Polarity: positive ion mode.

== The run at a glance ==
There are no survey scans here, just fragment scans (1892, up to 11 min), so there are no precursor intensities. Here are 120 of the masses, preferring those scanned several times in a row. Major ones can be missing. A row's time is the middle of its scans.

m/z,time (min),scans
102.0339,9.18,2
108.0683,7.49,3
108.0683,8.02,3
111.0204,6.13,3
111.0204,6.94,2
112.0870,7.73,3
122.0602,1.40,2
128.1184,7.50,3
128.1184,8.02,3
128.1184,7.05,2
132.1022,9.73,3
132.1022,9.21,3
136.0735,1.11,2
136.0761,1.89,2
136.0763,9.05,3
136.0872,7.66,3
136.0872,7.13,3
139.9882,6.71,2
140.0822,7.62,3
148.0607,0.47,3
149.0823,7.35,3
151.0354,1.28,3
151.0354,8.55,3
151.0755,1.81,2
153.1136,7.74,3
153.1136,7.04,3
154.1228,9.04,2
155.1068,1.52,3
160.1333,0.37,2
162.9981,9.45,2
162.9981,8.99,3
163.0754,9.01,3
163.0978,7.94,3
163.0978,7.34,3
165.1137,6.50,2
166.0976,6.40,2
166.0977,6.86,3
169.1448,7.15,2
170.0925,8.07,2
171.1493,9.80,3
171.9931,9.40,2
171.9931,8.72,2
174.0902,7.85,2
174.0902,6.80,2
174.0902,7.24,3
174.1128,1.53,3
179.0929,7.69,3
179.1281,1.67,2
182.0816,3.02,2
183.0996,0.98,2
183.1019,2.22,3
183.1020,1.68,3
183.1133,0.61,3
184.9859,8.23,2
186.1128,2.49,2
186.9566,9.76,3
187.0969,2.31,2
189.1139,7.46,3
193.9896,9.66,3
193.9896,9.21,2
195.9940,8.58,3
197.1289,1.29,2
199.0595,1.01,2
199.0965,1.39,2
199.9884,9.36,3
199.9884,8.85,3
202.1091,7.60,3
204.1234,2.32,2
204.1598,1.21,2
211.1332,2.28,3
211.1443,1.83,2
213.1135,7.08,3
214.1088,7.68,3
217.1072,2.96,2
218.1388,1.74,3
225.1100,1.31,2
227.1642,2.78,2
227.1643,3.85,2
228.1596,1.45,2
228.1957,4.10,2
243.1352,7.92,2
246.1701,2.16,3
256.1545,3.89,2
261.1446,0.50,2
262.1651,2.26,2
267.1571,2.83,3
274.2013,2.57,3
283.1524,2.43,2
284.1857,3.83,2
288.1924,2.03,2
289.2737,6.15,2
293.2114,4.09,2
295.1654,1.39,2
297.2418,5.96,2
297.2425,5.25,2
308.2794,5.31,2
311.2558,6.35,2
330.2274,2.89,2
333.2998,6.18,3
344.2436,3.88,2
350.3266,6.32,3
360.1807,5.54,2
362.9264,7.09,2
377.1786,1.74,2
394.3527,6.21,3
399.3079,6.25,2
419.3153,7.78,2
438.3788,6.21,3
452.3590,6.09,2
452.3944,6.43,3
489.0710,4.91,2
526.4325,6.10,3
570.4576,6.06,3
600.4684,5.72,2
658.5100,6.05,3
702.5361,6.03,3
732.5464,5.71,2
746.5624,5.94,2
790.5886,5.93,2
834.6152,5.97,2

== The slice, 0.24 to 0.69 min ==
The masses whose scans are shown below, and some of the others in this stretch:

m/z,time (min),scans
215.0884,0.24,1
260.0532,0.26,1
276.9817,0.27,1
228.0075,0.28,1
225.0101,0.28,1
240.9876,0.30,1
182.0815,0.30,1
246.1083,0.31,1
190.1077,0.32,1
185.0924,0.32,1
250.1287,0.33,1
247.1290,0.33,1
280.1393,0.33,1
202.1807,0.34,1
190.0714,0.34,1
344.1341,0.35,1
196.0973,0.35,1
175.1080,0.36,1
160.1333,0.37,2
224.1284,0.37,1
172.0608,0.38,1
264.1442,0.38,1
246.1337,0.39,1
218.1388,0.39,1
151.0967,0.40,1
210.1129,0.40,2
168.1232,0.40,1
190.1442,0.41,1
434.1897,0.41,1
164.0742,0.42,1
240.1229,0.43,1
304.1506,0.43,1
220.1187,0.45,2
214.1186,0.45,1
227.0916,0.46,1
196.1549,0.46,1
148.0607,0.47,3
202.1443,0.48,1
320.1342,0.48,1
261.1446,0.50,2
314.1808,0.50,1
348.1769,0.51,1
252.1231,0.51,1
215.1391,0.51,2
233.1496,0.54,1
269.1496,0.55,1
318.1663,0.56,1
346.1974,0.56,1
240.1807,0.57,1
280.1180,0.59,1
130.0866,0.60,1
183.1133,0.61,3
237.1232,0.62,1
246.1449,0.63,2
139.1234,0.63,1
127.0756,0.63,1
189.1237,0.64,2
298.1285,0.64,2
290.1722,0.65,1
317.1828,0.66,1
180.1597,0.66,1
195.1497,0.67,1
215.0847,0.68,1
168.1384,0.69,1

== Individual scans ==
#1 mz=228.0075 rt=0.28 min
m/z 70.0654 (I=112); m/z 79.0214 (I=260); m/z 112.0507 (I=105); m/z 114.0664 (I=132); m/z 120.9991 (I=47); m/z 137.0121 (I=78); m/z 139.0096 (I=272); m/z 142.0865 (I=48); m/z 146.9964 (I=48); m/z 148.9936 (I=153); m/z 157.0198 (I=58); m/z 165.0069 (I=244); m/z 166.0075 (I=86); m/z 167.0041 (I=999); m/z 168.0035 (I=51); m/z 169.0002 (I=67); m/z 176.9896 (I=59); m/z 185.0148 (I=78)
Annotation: Tentative formulas, best first: C7H6N3O4S+ 0.20.

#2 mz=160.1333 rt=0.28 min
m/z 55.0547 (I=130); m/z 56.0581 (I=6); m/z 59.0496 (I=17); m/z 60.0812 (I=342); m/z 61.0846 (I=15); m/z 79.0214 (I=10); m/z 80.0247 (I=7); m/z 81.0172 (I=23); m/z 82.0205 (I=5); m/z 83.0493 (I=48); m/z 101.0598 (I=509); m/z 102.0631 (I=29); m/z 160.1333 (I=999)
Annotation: Ion formula C8H18NO2+; adduct and structure open.
Peaks: 160.1333 = C8H18NO2+ precursor | 101.0598 = C5H9O2+ (C3H9N lost) | 83.0493 = C5H7O+ | 60.0812 = C3H10N+ (C5H8O2 lost) | 55.0547 = C4H7+ (C4H11NO2 lost)

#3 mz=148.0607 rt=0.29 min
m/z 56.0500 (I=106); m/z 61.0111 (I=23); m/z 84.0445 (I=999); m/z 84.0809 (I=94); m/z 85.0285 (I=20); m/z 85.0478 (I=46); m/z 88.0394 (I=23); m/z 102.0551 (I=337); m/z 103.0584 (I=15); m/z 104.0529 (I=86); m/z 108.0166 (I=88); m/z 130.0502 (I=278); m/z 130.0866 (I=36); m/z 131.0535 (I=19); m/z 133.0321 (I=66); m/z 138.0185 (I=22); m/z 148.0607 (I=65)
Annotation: Putatively glutamic acid (C5H9NO4, [M+H]+): C(CC(=O)O)C(N)C(=O)O.
Peaks: 148.0607 = C5H10NO4+ precursor | 130.0502 = C5H8NO3+ (H2O lost) | 102.0551 = C4H8NO2+ (CH2O2 lost) | 85.0285 = C4H5O2+ (CH5NO2 lost) | 84.0445 = C4H6NO+ (CH2O2 + H2O lost) | 56.0500 = C3H6N+ (C2H4O4 lost)

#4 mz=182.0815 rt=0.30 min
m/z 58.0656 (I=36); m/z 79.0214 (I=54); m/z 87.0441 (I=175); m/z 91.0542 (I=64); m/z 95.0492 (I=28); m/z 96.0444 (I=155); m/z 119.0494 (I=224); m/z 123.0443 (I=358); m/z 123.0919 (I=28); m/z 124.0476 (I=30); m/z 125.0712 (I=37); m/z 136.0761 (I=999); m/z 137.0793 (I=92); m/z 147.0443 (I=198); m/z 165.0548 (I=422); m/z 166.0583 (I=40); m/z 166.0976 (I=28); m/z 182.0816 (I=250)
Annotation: [M+H]+ of C9H11NO3. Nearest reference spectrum Tyrosine, NC(Cc1ccc(O)cc1)C(=O)O; the fit is partial, so an isomer is as likely.
Peaks: 182.0816 = C9H12NO3+ precursor | 165.0548 = C9H9O3+ (NH3 lost) | 147.0443 = C9H7O2+ (H2O + NH3 lost) | 136.0761 = C8H10NO+ (CH2O2 lost) | 123.0443 = C7H7O2+ (C2H5NO lost) | 119.0494 = C8H7O+ (CH5NO2 lost) | 95.0492 = C6H7O+ (C3H5NO2 lost) | 91.0542 = C7H7+ (C2H5NO3 lost)

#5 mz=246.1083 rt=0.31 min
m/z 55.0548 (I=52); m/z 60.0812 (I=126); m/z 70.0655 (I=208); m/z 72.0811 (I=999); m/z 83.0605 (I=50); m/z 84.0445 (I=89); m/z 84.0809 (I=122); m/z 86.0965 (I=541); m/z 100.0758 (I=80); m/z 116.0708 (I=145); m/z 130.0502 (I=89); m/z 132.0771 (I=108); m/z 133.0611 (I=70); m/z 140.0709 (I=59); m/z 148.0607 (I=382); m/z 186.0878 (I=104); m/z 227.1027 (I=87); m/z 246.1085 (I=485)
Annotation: Ion formula C9H16N3O5+; adduct and structure open.
Peaks: 246.1085 = C9H16N3O5+ precursor | 186.0878 = C7H12N3O3+ (C2H4O2 lost) | 148.0607 = C5H10NO4+ (C4H6N2O lost) | 140.0709 = C7H10NO2+ (C2H6N2O3 lost) | 133.0611 = C4H9N2O3+ (C5H7NO2 lost) | 132.0771 = C4H10N3O2+ (C5H6O3 lost) | 130.0502 = C5H8NO3+ (C4H8N2O2 lost) | 116.0708 = C5H10NO2+ (C4H6N2O3 lost) | 100.0758 = C5H10NO+ (C4H6N2O4 lost) | 86.0965 = C5H12N+ (C4H4N2O5 lost) | 84.0809 = C5H10N+ (C4H6N2O5 lost) | 84.0445 = C4H6NO+ (C5H10N2O4 lost) | 83.0605 = C4H7N2+ (C5H9NO5 lost) | 72.0811 = C4H10N+ (C5H6N2O5 lost) | 70.0655 = C4H8N+ (C5H8N2O5 lost) | 60.0812 = C3H10N+ (C6H6N2O5 lost) | 55.0548 = C4H7+ (C5H9N3O5 lost)

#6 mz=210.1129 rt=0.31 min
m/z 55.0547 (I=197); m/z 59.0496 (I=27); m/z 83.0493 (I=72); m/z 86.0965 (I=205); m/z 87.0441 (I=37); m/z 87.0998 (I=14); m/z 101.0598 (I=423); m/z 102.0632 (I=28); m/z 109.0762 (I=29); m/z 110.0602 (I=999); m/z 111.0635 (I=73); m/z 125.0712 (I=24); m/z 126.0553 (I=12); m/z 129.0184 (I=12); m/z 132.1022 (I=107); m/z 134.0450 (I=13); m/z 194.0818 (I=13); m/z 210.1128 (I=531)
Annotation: Ion formula C11H16NO3+; adduct and structure open.
Peaks: 210.1128 = C11H16NO3+ precursor | 110.0602 = C6H8NO+ (C5H8O2 lost) | 101.0598 = C5H9O2+ (C6H7NO lost) | 86.0965 = C5H12N+ (C6H4O3 lost) | 83.0493 = C5H7O+ (C6H9NO2 lost) | 55.0547 = C4H7+ (C7H9NO3 lost)
Candidates for C11H15NO3 [M+H]+, with the chance of each: 5-(4-methyl-2-oxo-1-pyridinyl)pentanoic acid, Cc1ccn(CCCCC(=O)O)c(=O)c1: 0.06 | 5-(3-methyl-2-oxo-1-pyridinyl)pentanoic acid, Cc1cccn(CCCCC(=O)O)c1=O: 0.04 | other: 0.90

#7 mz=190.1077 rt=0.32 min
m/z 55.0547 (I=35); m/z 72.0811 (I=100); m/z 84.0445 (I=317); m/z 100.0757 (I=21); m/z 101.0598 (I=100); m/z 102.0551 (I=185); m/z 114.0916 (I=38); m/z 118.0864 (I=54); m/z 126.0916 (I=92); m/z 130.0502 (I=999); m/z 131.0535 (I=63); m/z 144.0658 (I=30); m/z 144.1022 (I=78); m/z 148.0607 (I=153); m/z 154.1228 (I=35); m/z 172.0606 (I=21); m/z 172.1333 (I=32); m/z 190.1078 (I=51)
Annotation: Ion formula C8H16NO4+; adduct and structure open.
Peaks: 190.1078 = C8H16NO4+ precursor | 148.0607 = C5H10NO4+ (C3H6 lost) | 144.1022 = C7H14NO2+ (CH2O2 lost) | 130.0502 = C5H8NO3+ (C3H8O lost) | 126.0916 = C7H12NO+ (CH2O2 + H2O lost) | 118.0864 = C5H12NO2+ (C3H4O2 lost) | 102.0551 = C4H8NO2+ (C4H8O2 lost) | 101.0598 = C5H9O2+ (C3H7NO2 lost) | 84.0445 = C4H6NO+ (C4H10O3 lost) | 72.0811 = C4H10N+ (C4H6O4 lost)

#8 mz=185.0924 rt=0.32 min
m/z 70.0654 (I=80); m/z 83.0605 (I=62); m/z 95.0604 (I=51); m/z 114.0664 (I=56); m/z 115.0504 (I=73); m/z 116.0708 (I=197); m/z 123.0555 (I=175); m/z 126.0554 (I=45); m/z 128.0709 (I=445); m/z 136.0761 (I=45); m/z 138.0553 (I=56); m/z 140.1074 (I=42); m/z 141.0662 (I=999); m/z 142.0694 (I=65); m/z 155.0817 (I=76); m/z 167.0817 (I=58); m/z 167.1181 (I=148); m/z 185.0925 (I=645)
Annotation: Ion formula C8H13N2O3+; adduct and structure open.
Peaks: 185.0925 = C8H13N2O3+ precursor | 167.0817 = C8H11N2O2+ (H2O lost) | 155.0817 = C7H11N2O2+ (CH2O lost) | 141.0662 = C6H9N2O2+ (C2H4O lost) | 138.0553 = C7H8NO2+ (CH5NO lost) | 128.0709 = C6H10NO2+ (C2H3NO lost) | 126.0554 = C6H8NO2+ (C2H5NO lost) | 123.0555 = C6H7N2O+ (C2H6O2 lost) | 116.0708 = C5H10NO2+ (C3H3NO lost) | 115.0504 = C4H7N2O2+ (C4H6O lost) | 95.0604 = C5H7N2+ (C3H6O3 lost) | 83.0605 = C4H7N2+ (C4H6O3 lost) | 70.0654 = C4H8N+ (C4H5NO3 lost)

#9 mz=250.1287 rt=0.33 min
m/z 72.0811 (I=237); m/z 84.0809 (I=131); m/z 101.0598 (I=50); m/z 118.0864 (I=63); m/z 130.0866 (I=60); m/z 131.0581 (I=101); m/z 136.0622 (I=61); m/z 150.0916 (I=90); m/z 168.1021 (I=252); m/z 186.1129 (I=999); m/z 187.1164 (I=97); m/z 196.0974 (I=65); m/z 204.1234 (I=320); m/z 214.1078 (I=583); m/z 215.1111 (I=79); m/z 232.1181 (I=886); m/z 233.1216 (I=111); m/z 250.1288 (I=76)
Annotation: C10H20NO6+; most likely C10H19NO6 as [M+H]+. No structure assigned.
Peaks: 250.1288 = C10H20NO6+ precursor | 232.1181 = C10H18NO5+ (H2O lost) | 214.1078 = C10H16NO4+ (2 H2O lost) | 204.1234 = C9H18NO4+ (CH2O2 lost) | 196.0974 = C10H14NO3+ (3 H2O lost) | 186.1129 = C9H16NO3+ (CH2O2 + H2O lost) | 168.1021 = C9H14NO2+ | 150.0916 = C9H12NO+ | 130.0866 = C6H12NO2+ (C4H8O4 lost) | 118.0864 = C5H12NO2+ (C5H8O4 lost) | 101.0598 = C5H9O2+ (C5H11NO4 lost) | 84.0809 = C5H10N+ (C5H10O6 lost) | 72.0811 = C4H10N+ (C6H10O6 lost)
Candidates for C10H19NO6 [M+H]+, with the chance of each: CC(C)C(NCC1(O)OCC(O)C1O)C(=O)O (in silico): 0.14 | CC(C)C(NCC(=O)C(O)C(O)CO)C(=O)O: 0.13 | O=C(O)CCCCNCC1(O)OCC(O)C1O: 0.04 | other: 0.69

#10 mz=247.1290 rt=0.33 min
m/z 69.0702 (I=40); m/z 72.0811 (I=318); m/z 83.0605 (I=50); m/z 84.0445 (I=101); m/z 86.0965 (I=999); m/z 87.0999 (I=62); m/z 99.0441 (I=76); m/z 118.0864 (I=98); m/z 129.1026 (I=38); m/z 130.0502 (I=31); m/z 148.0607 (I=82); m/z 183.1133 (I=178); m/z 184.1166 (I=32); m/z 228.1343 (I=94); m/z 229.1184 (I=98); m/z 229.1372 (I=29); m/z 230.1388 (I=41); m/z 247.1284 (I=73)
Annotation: C10H19N2O5+; most likely C10H18N2O5 as [M+H]+. No structure assigned.
Peaks: 247.1284 = C10H19N2O5+ precursor | 229.1184 = C10H17N2O4+ (H2O lost) | 183.1133 = C9H15N2O2+ (CH2O2 + H2O lost) | 148.0607 = C5H10NO4+ (C5H9NO lost) | 118.0864 = C5H12NO2+ (C5H7NO3 lost) | 99.0441 = C5H7O2+ (C5H12N2O3 lost) | 86.0965 = C5H12N+ (C5H7NO5 lost) | 84.0445 = C4H6NO+ (C6H13NO4 lost) | 83.0605 = C4H7N2+ (C6H12O5 lost) | 72.0811 = C4H10N+ (C6H9NO5 lost) | 69.0702 = C5H9+ (C5H10N2O5 lost)
Candidates for C10H18N2O5 [M+H]+, with the chance of each: H-glu-val-oh, CC(C)C(NC(=O)C(N)CCC(=O)O)C(=O)O: 0.49 | gamma-glutamylvaline, CC(C)C(NC(=O)CCC(N)C(=O)O)C(=O)O: 0.09 | other: 0.42

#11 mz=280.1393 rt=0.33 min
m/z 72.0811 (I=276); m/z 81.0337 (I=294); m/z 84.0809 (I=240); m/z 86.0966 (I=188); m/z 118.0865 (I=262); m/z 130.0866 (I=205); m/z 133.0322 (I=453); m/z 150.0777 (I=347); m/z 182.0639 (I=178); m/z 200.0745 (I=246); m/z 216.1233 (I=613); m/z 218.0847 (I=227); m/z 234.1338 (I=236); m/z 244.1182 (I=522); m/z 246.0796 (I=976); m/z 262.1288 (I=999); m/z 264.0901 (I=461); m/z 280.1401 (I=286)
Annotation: C11H22NO7+; most likely C11H21NO7 as [M+H]+. No structure assigned. Likely class: Carboxylic acids and derivatives.
Peaks: 280.1401 = C11H22NO7+ precursor | 262.1288 = C11H20NO6+ (H2O lost) | 244.1182 = C11H18NO5+ (2 H2O lost) | 234.1338 = C10H20NO5+ (CH2O2 lost) | 216.1233 = C10H18NO4+ (CH2O2 + H2O lost) | 130.0866 = C6H12NO2+ (C5H10O5 lost) | 118.0865 = C5H12NO2+ (C6H10O5 lost) | 86.0966 = C5H12N+ (C6H10O7 lost) | 84.0809 = C5H10N+ (C6H12O7 lost) | 81.0337 = C5H5O+ | 72.0811 = C4H10N+
Candidates for C11H21NO7 [M+H]+, with the chance of each: N-(1-Deoxy-1-fructosyl)valine, CC(C)C(NCC1(O)OC(CO)C(O)C1O)C(=O)O: 0.11 | CC(C)C(NCC(=O)C(O)C(O)C(O)CO)C(=O)O: 0.08 | N-(1-deoxy-fructopyranos-1-yl)-valine betaine, CC(C)C(NCC1(O)OCC(O)C(O)C1O)C(=O)O: 0.05 | other: 0.76

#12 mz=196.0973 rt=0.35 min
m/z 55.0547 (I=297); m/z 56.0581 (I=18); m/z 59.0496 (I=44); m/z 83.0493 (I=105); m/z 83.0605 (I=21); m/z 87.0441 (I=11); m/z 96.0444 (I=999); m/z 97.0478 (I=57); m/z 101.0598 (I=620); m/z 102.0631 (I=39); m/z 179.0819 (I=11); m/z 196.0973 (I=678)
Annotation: Ion formula C10H14NO3+; adduct and structure open.
Peaks: 196.0973 = C10H14NO3+ precursor | 101.0598 = C5H9O2+ (C5H5NO lost) | 96.0444 = C5H6NO+ (C5H8O2 lost) | 83.0493 = C5H7O+ (C5H7NO2 lost) | 59.0496 = C3H7O+ (C7H7NO2 lost) | 55.0547 = C4H7+ (C6H7NO3 lost)
Candidates for C10H13NO3 [M+H]+, with the chance of each: 5-(4-oxo-1-pyridinyl)pentanoic acid, O=C(O)CCCCn1ccc(=O)cc1: 0.14 | O=C([O-])CCCC[n+]1cccc(O)c1 (in silico): 0.03 | other: 0.83

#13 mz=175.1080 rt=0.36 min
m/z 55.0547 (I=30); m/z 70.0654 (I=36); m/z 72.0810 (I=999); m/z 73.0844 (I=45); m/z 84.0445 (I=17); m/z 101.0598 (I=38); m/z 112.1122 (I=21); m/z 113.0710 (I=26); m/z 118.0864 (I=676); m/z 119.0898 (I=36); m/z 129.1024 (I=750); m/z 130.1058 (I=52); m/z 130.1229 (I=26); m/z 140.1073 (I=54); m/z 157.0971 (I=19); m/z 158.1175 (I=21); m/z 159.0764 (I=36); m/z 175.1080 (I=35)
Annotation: C7H14N2O3, seen as [M+H]+. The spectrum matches Gly-Val, CC(C)C(NC(=O)CN)C(=O)O (MSI level 2).
Peaks: 175.1080 = C7H15N2O3+ precursor | 159.0764 = C6H11N2O3+ (CH4 lost) | 157.0971 = C7H13N2O2+ (H2O lost) | 129.1024 = C6H13N2O+ (CH2O2 lost) | 118.0864 = C5H12NO2+ from *NC(C(=O)O)C(C)C | 113.0710 = C5H9N2O+ (C2H6O2 lost) | 84.0445 = C4H6NO+ (C3H9NO2 lost) | 72.0810 = C4H10N+ valine immonium | 70.0654 = C4H8N+ (C3H7NO3 lost) | 55.0547 = C4H7+ (C3H8N2O3 lost)

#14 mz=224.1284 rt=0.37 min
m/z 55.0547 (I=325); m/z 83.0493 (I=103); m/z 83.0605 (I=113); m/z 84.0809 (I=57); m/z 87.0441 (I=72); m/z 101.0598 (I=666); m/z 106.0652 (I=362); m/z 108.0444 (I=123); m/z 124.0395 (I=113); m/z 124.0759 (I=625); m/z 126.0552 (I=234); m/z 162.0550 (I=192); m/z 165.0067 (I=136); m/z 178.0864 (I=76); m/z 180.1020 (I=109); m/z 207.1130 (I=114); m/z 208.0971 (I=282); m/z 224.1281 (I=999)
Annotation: Ion formula C12H18NO3+; adduct and structure open.
Peaks: 224.1281 = C12H18NO3+ precursor | 208.0971 = C11H14NO3+ (CH4 lost) | 180.1020 = C10H14NO2+ (C2H4O lost) | 178.0864 = C10H12NO2+ (C2H6O lost) | 162.0550 = C9H8NO2+ | 126.0552 = C6H8NO2+ (C6H10O lost) | 124.0759 = C7H10NO+ (C5H8O2 lost) | 124.0395 = C6H6NO2+ (C6H12O lost) | 108.0444 = C6H6NO+ (C6H12O2 lost) | 106.0652 = C7H8N+ (C5H10O3 lost) | 101.0598 = C5H9O2+ (C7H9NO lost) | 87.0441 = C4H7O2+ (C8H11NO lost) | 84.0809 = C5H10N+ (C7H8O3 lost) | 83.0493 = C5H7O+ (C7H11NO2 lost) | 55.0547 = C4H7+ (C8H11NO3 lost)

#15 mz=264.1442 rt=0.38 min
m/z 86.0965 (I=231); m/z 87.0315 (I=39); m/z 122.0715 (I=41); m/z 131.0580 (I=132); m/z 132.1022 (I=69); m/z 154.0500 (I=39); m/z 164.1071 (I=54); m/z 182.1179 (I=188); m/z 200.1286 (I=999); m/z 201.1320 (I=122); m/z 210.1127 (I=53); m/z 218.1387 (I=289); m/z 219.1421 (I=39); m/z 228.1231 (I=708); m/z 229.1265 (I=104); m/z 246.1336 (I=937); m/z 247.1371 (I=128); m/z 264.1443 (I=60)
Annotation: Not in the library, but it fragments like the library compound (CC(C)CC(NC(C=O)C(O)C(O)C(O)CO)C(=O)O) offset by -30.0106 = -CH2O. That gives C11H21NO6 ([M+H]+). Treat the relationship as a lead only.
Peaks: 264.1443 = C11H22NO6+ precursor | 246.1336 = C11H20NO5+ (H2O lost) | 228.1231 = C11H18NO4+ (2 H2O lost) | 218.1387 = C10H20NO4+ (CH2O2 lost) | 210.1127 = C11H16NO3+ (3 H2O lost) | 200.1286 = C10H18NO3+ (CH2O2 + H2O lost) | 182.1179 = C10H16NO2+ | 164.1071 = C10H14NO+ | 132.1022 = C6H14NO2+ (C5H8O4 lost) | 86.0965 = C5H12N+ (C6H10O6 lost)

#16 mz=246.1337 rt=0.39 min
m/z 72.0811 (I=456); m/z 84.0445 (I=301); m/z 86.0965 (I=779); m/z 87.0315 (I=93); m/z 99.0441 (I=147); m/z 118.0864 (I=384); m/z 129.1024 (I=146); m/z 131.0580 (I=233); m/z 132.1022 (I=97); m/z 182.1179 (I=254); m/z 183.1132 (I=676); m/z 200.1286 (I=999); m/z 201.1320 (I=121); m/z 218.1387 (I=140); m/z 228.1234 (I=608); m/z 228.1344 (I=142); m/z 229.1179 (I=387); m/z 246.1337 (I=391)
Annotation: Appears at about the same time as scan 15, and the two masses fit one molecule, C11H21NO6, as [M+H]+ there and [M+H-H2O]+ here. So this ion is probably C11H20NO5+.
Peaks: 246.1337 = C11H20NO5+ precursor | 228.1234 = C11H18NO4+ (H2O lost) | 218.1387 = C10H20NO4+ (CO lost) | 200.1286 = C10H18NO3+ (CH2O2 lost) | 182.1179 = C10H16NO2+ (CH2O2 + H2O lost) | 132.1022 = C6H14NO2+ (C5H6O3 lost) | 118.0864 = C5H12NO2+ (C6H8O3 lost) | 99.0441 = C5H7O2+ (C6H13NO3 lost) | 86.0965 = C5H12N+ (C6H8O5 lost) | 84.0445 = C4H6NO+ (C7H14O4 lost) | 72.0811 = C4H10N+ (C7H10O5 lost)

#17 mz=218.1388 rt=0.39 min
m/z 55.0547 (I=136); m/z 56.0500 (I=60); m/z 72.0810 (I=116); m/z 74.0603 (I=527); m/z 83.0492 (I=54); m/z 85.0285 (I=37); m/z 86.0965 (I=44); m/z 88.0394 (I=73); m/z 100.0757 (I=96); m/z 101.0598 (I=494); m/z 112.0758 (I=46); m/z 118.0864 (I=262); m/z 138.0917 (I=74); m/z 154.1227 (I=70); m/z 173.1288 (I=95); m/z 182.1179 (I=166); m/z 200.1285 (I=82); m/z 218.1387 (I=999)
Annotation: Ion formula C10H20NO4+; adduct and structure open.
Peaks: 218.1387 = C10H20NO4+ precursor | 200.1285 = C10H18NO3+ (H2O lost) | 182.1179 = C10H16NO2+ (2 H2O lost) | 154.1227 = C9H16NO+ (CH2O2 + H2O lost) | 138.0917 = C8H12NO+ | 118.0864 = C5H12NO2+ (C5H8O2 lost) | 112.0758 = C6H10NO+ (C4H10O3 lost) | 101.0598 = C5H9O2+ (C5H11NO2 lost) | 100.0757 = C5H10NO+ (C5H10O3 lost) | 88.0394 = C3H6NO2+ (C7H14O2 lost) | 86.0965 = C5H12N+ (C5H8O4 lost) | 85.0285 = C4H5O2+ (C6H15NO2 lost) | 83.0492 = C5H7O+ (C5H13NO3 lost) | 74.0603 = C3H8NO+ (C7H12O3 lost) | 72.0810 = C4H10N+ (C6H10O4 lost) | 56.0500 = C3H6N+ (C7H14O4 lost) | 55.0547 = C4H7+ (C6H13NO4 lost)

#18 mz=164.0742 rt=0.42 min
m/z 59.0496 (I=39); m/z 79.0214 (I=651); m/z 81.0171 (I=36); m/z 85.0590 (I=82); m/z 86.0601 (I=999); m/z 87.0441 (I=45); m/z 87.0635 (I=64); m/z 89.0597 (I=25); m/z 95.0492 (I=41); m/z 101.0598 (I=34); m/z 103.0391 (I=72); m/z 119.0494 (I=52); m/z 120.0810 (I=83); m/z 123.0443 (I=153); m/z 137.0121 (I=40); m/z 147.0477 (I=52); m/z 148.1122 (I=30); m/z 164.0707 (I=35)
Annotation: Best ion formula, uncertain: C6H14NO2S+. Another ion of the same compound would help confirm this.
Peaks: 147.0477 = C6H11O2S+ (NH3 lost) | 95.0492 = C6H7O+ | 87.0441 = C4H7O2+ (C2H7NS lost) | 86.0601 = C4H8NO+ (C2H6OS lost) | 79.0214 = C2H7OS+ (C4H7NO lost)

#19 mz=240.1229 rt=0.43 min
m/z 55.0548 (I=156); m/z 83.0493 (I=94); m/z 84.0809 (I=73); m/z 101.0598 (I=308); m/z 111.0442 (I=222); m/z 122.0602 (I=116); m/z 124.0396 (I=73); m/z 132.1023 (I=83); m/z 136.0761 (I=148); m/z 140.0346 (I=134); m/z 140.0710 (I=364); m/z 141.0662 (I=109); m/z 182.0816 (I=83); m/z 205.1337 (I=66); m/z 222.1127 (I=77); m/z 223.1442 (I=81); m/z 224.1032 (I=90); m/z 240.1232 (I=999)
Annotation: Ion formula C12H18NO4+; adduct and structure open.
Peaks: 240.1232 = C12H18NO4+ precursor | 222.1127 = C12H16NO3+ (H2O lost) | 182.0816 = C9H12NO3+ (C3H6O lost) | 140.0710 = C7H10NO2+ (C5H8O2 lost) | 140.0346 = C6H6NO3+ (C6H12O lost) | 136.0761 = C8H10NO+ (C4H8O3 lost) | 132.1023 = C6H14NO2+ (C6H4O2 lost) | 124.0396 = C6H6NO2+ (C6H12O2 lost) | 122.0602 = C7H8NO+ (C5H10O3 lost) | 111.0442 = C6H7O2+ (C6H11NO2 lost) | 101.0598 = C5H9O2+ (C7H9NO2 lost) | 84.0809 = C5H10N+ (C7H8O4 lost) | 83.0493 = C5H7O+ (C7H11NO3 lost) | 55.0548 = C4H7+ (C8H11NO4 lost)

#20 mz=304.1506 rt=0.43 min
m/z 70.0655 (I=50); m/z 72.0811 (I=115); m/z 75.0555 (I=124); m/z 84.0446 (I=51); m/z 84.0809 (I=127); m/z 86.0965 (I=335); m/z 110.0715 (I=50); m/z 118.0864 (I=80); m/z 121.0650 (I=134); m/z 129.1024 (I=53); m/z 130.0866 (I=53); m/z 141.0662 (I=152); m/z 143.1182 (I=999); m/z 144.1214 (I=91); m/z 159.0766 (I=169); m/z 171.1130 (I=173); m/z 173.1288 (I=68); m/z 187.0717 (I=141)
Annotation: C12H22N3O6+; most likely C12H21N3O6 as [M+H]+. No structure assigned.
Peaks: 187.0717 = C7H11N2O4+ (C5H11NO2 lost) | 173.1288 = C8H17N2O2+ (C4H5NO4 lost) | 171.1130 = C8H15N2O2+ (C4H7NO4 lost) | 159.0766 = C6H11N2O3+ (C6H11NO3 lost) | 143.1182 = C7H15N2O+ (C5H7NO5 lost) | 141.0662 = C6H9N2O2+ (C6H13NO4 lost) | 130.0866 = C6H12NO2+ (C6H10N2O4 lost) | 129.1024 = C6H13N2O+ (C6H9NO5 lost) | 121.0650 = C8H9O+ (C4H13N3O5 lost) | 118.0864 = C5H12NO2+ (C7H10N2O4 lost) | 110.0715 = C5H8N3+ (C7H14O6 lost) | 86.0965 = C5H12N+ | 84.0809 = C5H10N+ | 84.0446 = C4H6NO+ | 75.0555 = C2H7N2O+ | 72.0811 = C4H10N+ | 70.0655 = C4H8N+
Candidates for C12H21N3O6 [M+H]+, with the chance of each: Gly-Ile-Asp, CCC(C)C(NC(=O)CN)C(=O)NC(CC(=O)O)C(=O)O: 0.09 | Gly-Leu-Asp, CC(C)CC(NC(=O)CN)C(=O)NC(CC(=O)O)C(=O)O: 0.04 | other: 0.87

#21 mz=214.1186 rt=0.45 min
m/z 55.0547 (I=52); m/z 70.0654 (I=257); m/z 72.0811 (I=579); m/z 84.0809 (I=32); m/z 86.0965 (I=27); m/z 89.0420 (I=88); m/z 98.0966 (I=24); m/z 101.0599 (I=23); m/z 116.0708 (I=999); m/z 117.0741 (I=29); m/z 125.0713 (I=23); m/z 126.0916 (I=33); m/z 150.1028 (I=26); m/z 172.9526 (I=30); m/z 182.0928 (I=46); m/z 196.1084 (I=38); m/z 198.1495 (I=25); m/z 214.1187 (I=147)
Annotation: C9H16N3O3+; most likely C9H15N3O3 as [M+H]+. No structure assigned.
Peaks: 214.1187 = C9H16N3O3+ precursor | 182.0928 = C8H12N3O2+ (CH4O lost) | 116.0708 = C5H10NO2+ (C4H6N2O lost) | 72.0811 = C4H10N+ (C5H6N2O3 lost) | 70.0654 = C4H8N+ (C5H8N2O3 lost) | 55.0547 = C4H7+ (C5H9N3O3 lost)
Candidates for C9H15N3O3 [M+H]+, with the chance of each: CC(C)C(NC(=O)C=CC(=N)N)C(=O)O (in silico): 0.13 | other: 0.87

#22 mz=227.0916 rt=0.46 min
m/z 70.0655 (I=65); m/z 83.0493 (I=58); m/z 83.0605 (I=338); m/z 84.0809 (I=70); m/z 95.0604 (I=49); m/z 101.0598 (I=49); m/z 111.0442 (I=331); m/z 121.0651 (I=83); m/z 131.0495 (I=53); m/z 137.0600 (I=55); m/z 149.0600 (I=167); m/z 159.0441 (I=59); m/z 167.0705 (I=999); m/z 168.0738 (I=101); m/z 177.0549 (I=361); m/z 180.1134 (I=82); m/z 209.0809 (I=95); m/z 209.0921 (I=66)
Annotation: C11H15O5+; most likely C11H14O5 as [M+H]+. No structure assigned.
Peaks: 209.0809 = C11H13O4+ (H2O lost) | 177.0549 = C10H9O3+ | 167.0705 = C9H11O3+ (C2H4O2 lost) | 159.0441 = C10H7O2+ | 149.0600 = C9H9O2+ (C2H6O3 lost) | 137.0600 = C8H9O2+ (C3H6O3 lost) | 131.0495 = C9H7O+ | 121.0651 = C8H9O+ (C3H6O4 lost) | 111.0442 = C6H7O2+ (C5H8O3 lost) | 101.0598 = C5H9O2+ (C6H6O3 lost) | 83.0493 = C5H7O+ (C6H8O4 lost)

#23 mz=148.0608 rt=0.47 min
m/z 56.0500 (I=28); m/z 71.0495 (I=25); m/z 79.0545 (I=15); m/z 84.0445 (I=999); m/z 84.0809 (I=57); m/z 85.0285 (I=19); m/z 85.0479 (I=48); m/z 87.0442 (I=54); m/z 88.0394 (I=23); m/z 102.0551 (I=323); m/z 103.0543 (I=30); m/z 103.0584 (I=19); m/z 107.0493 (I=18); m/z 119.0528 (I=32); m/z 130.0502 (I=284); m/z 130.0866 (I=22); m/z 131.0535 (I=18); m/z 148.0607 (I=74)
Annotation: [M+H]+ of glutamic acid (C5H9NO4); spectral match. NC(CCC(=O)O)C(=O)O.
Peaks: 148.0607 = C5H10NO4+ precursor | 130.0502 = C5H8NO3+ (H2O lost) | 102.0551 = C4H8NO2+ (CH2O2 lost) | 85.0285 = C4H5O2+ (CH5NO2 lost) | 84.0445 = C4H6NO+ (CH2O2 + H2O lost) | 56.0500 = C3H6N+ (C2H4O4 lost)

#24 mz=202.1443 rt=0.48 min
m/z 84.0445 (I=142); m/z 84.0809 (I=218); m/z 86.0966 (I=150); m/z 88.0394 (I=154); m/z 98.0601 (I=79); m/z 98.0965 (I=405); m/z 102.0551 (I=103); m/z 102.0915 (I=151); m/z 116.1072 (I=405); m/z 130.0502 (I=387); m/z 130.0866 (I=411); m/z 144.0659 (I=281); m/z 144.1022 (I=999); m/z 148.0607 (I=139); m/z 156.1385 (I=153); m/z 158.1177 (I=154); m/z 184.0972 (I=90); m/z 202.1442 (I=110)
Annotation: C10H20NO3+; most likely C10H19NO3 as [M+H]+. No structure assigned.
Peaks: 202.1442 = C10H20NO3+ precursor | 158.1177 = C8H16NO2+ (C2H4O lost) | 156.1385 = C9H18NO+ (CH2O2 lost) | 144.1022 = C7H14NO2+ (C3H6O lost) | 144.0659 = C6H10NO3+ (C4H10 lost) | 130.0866 = C6H12NO2+ (C4H8O lost) | 130.0502 = C5H8NO3+ (C5H12 lost) | 116.1072 = C6H14NO+ (C4H6O2 lost) | 102.0915 = C5H12NO+ (C5H8O2 lost) | 102.0551 = C4H8NO2+ (C6H12O lost) | 98.0965 = C6H12N+ (C4H8O3 lost) | 98.0601 = C5H8NO+ (C5H12O2 lost) | 88.0394 = C3H6NO2+ (C7H14O lost) | 86.0966 = C5H12N+ (C5H8O3 lost) | 84.0809 = C5H10N+ (C5H10O3 lost) | 84.0445 = C4H6NO+ (C6H14O2 lost)
Candidates for C10H19NO3 [M+H]+, with the chance of each: CCC(C)C(NCCC(C)=O)C(=O)O (in silico): 0.05 | CC(=O)CC(C)NC(C(=O)O)C(C)C: 0.05 | CC(=O)CCNC(CC(C)C)C(=O)O (in silico): 0.04 | other: 0.86

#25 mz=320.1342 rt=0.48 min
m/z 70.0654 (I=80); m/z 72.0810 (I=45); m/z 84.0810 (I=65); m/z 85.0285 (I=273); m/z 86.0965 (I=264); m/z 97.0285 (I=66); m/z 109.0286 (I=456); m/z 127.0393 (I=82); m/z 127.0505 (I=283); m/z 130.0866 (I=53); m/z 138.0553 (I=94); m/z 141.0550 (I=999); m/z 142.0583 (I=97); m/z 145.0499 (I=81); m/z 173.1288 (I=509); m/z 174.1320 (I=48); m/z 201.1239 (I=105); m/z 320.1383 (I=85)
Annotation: Ion formula C13H22NO8+; adduct and structure open.
Peaks: 145.0499 = C6H9O4+ (C7H13NO4 lost) | 141.0550 = C7H9O3+ (C6H13NO5 lost) | 127.0393 = C6H7O3+ (C7H15NO5 lost) | 109.0286 = C6H5O2+ | 97.0285 = C5H5O2+ | 85.0285 = C4H5O2+

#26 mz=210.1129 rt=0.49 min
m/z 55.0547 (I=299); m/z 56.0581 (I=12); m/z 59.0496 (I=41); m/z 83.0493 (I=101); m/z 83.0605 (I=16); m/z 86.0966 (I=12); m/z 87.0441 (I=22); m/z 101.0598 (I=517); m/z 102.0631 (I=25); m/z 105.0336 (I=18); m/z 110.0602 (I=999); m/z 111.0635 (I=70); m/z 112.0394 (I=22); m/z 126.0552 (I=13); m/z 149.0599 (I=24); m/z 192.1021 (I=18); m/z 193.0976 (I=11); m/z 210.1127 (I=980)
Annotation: Ion formula C11H16NO3+; adduct and structure open.
Peaks: 210.1127 = C11H16NO3+ precursor | 110.0602 = C6H8NO+ (C5H8O2 lost) | 101.0598 = C5H9O2+ (C6H7NO lost) | 83.0493 = C5H7O+ (C6H9NO2 lost) | 59.0496 = C3H7O+ (C8H9NO2 lost) | 55.0547 = C4H7+ (C7H9NO3 lost)
Candidates for C11H15NO3 [M+H]+, with the chance of each: 5-(4-methyl-2-oxo-1-pyridinyl)pentanoic acid, Cc1ccn(CCCCC(=O)O)c(=O)c1: 0.06 | 5-(3-methyl-2-oxo-1-pyridinyl)pentanoic acid, Cc1cccn(CCCCC(=O)O)c1=O: 0.04 | other: 0.90

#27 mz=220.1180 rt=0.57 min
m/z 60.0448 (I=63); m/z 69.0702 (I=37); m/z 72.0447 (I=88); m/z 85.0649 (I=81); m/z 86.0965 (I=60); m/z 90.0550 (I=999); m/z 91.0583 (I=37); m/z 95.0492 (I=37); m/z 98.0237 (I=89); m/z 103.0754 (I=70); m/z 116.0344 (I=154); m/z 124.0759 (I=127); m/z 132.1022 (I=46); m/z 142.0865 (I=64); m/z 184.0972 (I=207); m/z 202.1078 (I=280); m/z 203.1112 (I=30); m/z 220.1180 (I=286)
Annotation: [M+H]+ of pantothenic acid (C9H17NO5); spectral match. C(C)(C)(CO)C(O)C(=O)NCCC(=O)O.
Peaks: 220.1180 = C9H18NO5+ precursor | 202.1078 = C9H16NO4+ (H2O lost) | 184.0972 = C9H14NO3+ (2 H2O lost) | 142.0865 = C7H12NO2+ (C2H6O3 lost) | 124.0759 = C7H10NO+ | 116.0344 = C4H6NO3+ from *C(=O)NCCC(=O)O | 103.0754 = C5H11O2+ from *C(O)C(C)(C)CO | 98.0237 = C4H4NO2+ | 95.0492 = C6H7O+ | 90.0550 = C3H8NO2+ (C6H10O3 lost) | 86.0965 = C5H12N+ (C4H6O5 lost) | 85.0649 = C5H9O+ (C4H9NO4 lost) | 72.0447 = C3H6NO+ (C6H12O4 lost) | 69.0702 = C5H9+ (C4H9NO5 lost)

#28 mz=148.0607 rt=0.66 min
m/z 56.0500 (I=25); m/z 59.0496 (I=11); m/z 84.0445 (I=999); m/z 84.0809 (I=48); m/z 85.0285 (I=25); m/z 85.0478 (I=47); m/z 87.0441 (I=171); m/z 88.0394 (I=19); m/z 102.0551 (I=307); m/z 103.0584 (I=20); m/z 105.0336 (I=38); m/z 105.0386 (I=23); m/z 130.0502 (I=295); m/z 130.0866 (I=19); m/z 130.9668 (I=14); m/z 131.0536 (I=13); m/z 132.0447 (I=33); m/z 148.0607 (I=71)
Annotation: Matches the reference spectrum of glutamic acid. Formula C5H9NO4, ion [M+H]+, structure NC(CCC(=O)O)C(=O)O.
Peaks: 148.0607 = C5H10NO4+ precursor | 130.0502 = C5H8NO3+ (H2O lost) | 102.0551 = C4H8NO2+ (CH2O2 lost) | 85.0285 = C4H5O2+ (CH5NO2 lost) | 84.0445 = C4H6NO+ (CH2O2 + H2O lost) | 56.0500 = C3H6N+ (C2H4O4 lost)

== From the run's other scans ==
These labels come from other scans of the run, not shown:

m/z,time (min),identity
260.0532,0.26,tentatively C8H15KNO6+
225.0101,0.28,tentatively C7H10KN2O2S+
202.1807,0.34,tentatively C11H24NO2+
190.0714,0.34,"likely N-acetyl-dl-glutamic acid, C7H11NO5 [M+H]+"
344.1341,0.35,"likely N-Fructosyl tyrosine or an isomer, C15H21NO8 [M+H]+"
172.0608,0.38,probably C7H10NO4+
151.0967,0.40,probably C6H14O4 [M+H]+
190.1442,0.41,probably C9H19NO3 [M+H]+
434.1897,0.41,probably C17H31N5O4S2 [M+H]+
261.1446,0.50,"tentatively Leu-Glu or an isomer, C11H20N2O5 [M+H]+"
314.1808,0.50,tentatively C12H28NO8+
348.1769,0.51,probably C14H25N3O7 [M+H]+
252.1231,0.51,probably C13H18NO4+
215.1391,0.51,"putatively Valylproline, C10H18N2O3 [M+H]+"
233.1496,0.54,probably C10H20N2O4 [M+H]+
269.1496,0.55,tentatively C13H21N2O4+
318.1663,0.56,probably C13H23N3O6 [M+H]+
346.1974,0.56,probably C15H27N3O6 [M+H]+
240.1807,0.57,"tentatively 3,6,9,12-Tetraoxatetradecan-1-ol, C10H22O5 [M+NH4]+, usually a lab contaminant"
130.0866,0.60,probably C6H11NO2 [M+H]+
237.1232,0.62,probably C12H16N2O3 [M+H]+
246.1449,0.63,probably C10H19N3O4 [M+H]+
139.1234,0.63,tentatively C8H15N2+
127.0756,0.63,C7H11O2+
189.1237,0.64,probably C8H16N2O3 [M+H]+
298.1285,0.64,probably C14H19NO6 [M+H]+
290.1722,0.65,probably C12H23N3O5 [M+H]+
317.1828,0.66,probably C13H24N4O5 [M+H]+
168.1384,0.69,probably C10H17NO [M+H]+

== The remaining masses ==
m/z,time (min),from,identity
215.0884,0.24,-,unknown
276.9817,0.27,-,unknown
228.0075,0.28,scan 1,unknown
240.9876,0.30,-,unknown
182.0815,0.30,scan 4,"tentatively Tyrosine or an isomer, C9H11NO3 [M+H]+"
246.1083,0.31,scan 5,C9H16N3O5+
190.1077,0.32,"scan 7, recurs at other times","C8H16NO4+ (perhaps background, or a peak's tail)"
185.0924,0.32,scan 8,C8H13N2O3+
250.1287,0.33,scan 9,probably C10H19NO6 [M+H]+
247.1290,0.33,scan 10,probably C10H18N2O5 [M+H]+
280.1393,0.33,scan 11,probably C11H21NO7 [M+H]+
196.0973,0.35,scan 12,C10H14NO3+
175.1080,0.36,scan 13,"putatively Gly-Val, C7H14N2O3 [M+H]+"
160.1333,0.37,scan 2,C8H18NO2+
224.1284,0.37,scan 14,C12H18NO3+
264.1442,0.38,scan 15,probably C11H21NO6 [M+H]+
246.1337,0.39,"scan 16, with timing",probably [M+H-H2O]+ of the molecule that gives 264.1442 (C11H21NO6)
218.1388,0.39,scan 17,C10H20NO4+
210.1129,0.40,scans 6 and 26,C11H16NO3+
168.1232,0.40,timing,probably [M+NH4]+ of the molecule that gives 151.0967 (C6H14O4)
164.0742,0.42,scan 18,tentatively C6H14NO2S+
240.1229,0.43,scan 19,C12H18NO4+
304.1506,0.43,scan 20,probably C12H21N3O6 [M+H]+
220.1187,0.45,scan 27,"putatively pantothenic acid, C9H17NO5 [M+H]+"
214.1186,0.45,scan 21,probably C9H15N3O3 [M+H]+
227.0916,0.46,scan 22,probably C11H14O5 [M+H]+
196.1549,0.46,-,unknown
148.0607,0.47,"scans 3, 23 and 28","putatively glutamic acid, C5H9NO4 [M+H]+"
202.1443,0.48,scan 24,probably C10H19NO3 [M+H]+
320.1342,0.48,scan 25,C13H22NO8+
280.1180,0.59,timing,probably [M+H-H2O]+ of the molecule that gives 298.1285 (C14H19NO6)
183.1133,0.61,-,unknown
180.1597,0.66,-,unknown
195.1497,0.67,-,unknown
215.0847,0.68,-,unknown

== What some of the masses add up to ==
- At 0.38 min, 2 masses probably come from one molecule, C11H21NO6: 264.1442 [M+H]+ and 246.1337 [M+H-H2O]+.
- At 0.40 min, 2 masses probably come from one molecule, C6H14O4: 151.0967 [M+H]+ and 168.1232 [M+NH4]+.
- At 0.64 min, 2 masses probably come from one molecule, C14H19NO6: 298.1285 [M+H]+ and 280.1180 [M+H-H2O]+.